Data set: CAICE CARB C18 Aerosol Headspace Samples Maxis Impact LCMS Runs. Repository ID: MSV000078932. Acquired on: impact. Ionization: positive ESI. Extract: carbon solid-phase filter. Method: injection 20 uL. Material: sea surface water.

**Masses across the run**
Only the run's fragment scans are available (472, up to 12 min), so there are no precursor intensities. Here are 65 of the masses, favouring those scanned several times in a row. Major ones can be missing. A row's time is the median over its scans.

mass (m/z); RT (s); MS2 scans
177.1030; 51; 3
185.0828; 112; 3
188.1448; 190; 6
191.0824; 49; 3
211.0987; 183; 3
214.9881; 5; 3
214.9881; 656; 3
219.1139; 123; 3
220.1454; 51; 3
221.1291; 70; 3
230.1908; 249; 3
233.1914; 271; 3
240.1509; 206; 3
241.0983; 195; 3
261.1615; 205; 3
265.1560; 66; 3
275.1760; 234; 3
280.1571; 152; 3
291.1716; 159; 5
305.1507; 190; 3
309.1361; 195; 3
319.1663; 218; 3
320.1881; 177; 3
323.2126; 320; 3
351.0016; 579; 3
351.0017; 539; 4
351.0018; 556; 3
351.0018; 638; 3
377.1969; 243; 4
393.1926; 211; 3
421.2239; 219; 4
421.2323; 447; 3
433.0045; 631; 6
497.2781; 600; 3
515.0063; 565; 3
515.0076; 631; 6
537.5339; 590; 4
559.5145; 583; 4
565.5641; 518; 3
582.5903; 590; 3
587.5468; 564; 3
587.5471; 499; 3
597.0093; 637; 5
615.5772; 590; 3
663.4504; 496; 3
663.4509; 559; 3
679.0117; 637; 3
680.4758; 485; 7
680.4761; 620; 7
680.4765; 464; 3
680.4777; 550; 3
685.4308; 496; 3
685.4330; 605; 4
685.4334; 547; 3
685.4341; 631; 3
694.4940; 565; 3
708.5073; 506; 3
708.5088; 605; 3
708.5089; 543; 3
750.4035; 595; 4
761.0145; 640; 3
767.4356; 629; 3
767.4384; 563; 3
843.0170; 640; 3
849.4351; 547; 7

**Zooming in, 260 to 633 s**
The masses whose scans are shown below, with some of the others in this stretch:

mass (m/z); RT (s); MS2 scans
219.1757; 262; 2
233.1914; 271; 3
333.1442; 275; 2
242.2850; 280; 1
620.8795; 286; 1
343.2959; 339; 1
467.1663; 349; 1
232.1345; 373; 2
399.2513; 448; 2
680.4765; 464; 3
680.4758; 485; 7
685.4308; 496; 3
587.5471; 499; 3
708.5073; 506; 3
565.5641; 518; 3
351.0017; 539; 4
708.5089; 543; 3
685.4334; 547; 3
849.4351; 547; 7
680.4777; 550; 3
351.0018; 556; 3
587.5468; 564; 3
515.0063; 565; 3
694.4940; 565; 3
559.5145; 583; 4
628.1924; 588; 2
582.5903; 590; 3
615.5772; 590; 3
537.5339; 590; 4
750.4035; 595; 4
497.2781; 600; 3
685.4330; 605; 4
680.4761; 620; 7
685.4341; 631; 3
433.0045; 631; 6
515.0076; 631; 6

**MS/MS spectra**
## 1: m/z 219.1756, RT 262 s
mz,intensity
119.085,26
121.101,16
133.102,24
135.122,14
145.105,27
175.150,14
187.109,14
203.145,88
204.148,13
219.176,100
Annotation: Ion formula C15H23O+; adduct and structure open. Confidence 1.00.
Chance of each structure for C15H24O2 [M+H-H2O]+:
  3,5-Di-tert-butyl-4-hydroxybenzyl alcohol, CC(C)(C)c1cc(CO)cc(C(C)(C)C)c1O (16%)
  not listed (84%)
Fragment ions:
  m/z 219.176 C15H23O+ (precursor)
  m/z 203.145 C14H19O+ loss of CH4
  m/z 175.150 C13H19+ loss of C2H4O
  m/z 133.102 C10H13+ loss of C5H10O
  m/z 121.101 C9H13+ loss of C6H10O
  m/z 119.085 C9H11+ loss of C6H12O

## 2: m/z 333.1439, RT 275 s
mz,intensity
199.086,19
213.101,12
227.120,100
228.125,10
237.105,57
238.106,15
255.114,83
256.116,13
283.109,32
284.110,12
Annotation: Tentative formulas, best first: C14H25N2O5S+, score 0.10.

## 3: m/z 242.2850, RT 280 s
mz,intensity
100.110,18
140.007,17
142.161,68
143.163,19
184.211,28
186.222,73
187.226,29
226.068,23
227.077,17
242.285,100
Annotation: [M]+ of C16H36N; probably Tetrabutylammonium, CCCC[N+](CCCC)(CCCC)CCCC or a near isomer. Some main peaks are unassigned, so the spectrum may be mixed.

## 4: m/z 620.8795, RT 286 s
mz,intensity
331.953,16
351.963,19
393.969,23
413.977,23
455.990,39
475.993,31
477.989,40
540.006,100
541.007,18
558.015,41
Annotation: Likely inorganic or metal-containing ion. Confidence 0.80.

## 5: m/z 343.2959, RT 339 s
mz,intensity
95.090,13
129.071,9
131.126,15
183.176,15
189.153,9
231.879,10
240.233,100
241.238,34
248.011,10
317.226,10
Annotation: Ion formula C19H39N2O3+; adduct and structure open. Confidence 1.00. Likely class: Carboxylic acids and derivatives.
Fragment ions:
  m/z 240.233 C15H30NO+ loss of C4H9NO2
  m/z 183.176 C12H23O+ loss of C7H16N2O2
  m/z 129.071 C10H9+

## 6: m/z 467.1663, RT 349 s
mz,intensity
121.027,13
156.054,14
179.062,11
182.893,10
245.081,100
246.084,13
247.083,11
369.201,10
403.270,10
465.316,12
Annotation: Best ion formula, uncertain: C24H28NaO8+. Confidence 0.58.

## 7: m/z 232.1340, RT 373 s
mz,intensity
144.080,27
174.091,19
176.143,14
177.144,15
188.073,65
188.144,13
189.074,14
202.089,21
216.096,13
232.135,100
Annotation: Tentatively 7-Diethylamino-4-methylcoumarin, CCN(CC)c1ccc2c(C)cc(=O)oc2c1 (C14H17NO2, [M+H]+). Confidence 0.58. Likely class: Coumarins and derivatives.
Chance of each structure for C14H17NO2 [M+H]+:
  7-Diethylamino-4-methylcoumarin, CCN(CC)c1ccc2c(C)cc(=O)oc2c1 (58%)
  not listed (42%)
Fragment ions:
  m/z 232.135 C14H18NO2+ (precursor)
  m/z 188.144 C13H18N+ loss of CO2
  m/z 188.073 C11H10NO2+ loss of C3H8
  m/z 176.143 C12H18N+ loss of C2O2
  m/z 174.091 C11H12NO+ loss of C3H6O
  m/z 144.080 C10H10N+ loss of C4H8O2

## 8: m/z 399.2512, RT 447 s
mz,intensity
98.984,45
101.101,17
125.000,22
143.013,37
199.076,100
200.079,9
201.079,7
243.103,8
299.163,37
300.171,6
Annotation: [M+H]+ of C18H39O7P. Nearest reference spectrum Tri(butoxyethyl)phosphate, CCCCOCCOP(=O)(OCCOCCCC)OCCOCCCC; the fit is partial, so an isomer is as likely. (Organic phosphoric acids and derivatives).
Fragment ions:
  m/z 299.163 C12H28O6P+ loss of C6H12O
  m/z 125.000 C2H6O4P+

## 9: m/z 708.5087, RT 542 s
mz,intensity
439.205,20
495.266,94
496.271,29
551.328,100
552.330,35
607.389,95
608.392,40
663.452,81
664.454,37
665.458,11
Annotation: Neutral losses: C2H7N to 663.452. Tentative formulas, best first: C37H75NO9P+, score 0.08.

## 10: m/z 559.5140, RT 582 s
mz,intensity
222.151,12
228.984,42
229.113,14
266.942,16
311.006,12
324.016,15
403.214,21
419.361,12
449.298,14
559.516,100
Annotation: Best ion formula, uncertain: C34H68N2NaO2+. This ion alone may not settle the call. Some main peaks are unassigned, so the spectrum may be mixed.

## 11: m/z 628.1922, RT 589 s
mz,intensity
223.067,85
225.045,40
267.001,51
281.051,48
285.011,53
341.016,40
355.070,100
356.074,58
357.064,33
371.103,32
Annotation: No confident match or formula.

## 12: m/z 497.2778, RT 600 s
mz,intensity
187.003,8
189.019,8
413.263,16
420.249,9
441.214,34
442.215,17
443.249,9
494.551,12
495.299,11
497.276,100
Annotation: Neutral losses: 3 H2O to 443.249, C4H8 to 441.214.

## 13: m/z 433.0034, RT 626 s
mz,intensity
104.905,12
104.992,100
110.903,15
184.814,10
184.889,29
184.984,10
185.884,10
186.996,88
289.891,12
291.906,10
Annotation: Reads as salt cluster ion (C10H15O10Na6+). This scan alone may not settle the call. Confidence 0.85.

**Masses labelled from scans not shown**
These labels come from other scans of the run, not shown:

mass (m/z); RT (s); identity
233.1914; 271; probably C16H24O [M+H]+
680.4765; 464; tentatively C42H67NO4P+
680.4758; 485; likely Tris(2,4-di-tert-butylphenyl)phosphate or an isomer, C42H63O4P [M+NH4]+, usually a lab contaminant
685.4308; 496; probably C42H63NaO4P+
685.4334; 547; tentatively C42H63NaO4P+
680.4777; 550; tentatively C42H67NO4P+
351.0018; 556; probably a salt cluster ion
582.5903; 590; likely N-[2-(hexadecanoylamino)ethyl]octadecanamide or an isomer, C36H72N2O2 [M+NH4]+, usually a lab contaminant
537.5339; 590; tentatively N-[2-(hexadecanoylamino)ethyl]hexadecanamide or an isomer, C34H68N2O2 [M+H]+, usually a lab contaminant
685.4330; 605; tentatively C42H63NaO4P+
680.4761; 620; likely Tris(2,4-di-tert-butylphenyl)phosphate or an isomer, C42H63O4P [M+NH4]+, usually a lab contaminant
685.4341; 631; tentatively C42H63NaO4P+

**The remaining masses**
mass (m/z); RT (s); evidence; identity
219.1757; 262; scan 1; C15H23O+
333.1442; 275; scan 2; unknown
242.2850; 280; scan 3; likely Tetrabutylammonium or an isomer, C16H36N [M]+ (the spectrum may be mixed), usually a lab contaminant
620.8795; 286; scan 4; probably an inorganic or metal-containing ion
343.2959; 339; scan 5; C19H39N2O3+
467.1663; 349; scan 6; tentatively C24H28NaO8+
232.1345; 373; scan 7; tentatively 7-Diethylamino-4-methylcoumarin, C14H17NO2 [M+H]+, usually a lab contaminant
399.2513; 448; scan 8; tentatively Tri(butoxyethyl)phosphate or an isomer, C18H39O7P [M+H]+, usually a lab contaminant
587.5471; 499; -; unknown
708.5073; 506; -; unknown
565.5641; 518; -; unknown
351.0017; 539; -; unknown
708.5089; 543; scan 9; unknown
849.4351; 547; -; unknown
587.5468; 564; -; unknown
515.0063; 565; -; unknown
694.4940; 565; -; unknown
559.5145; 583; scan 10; tentatively C34H68N2NaO2+ (the spectrum may be mixed)
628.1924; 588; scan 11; unknown
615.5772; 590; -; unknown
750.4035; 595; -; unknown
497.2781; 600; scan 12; unknown
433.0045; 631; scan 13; probably a salt cluster ion
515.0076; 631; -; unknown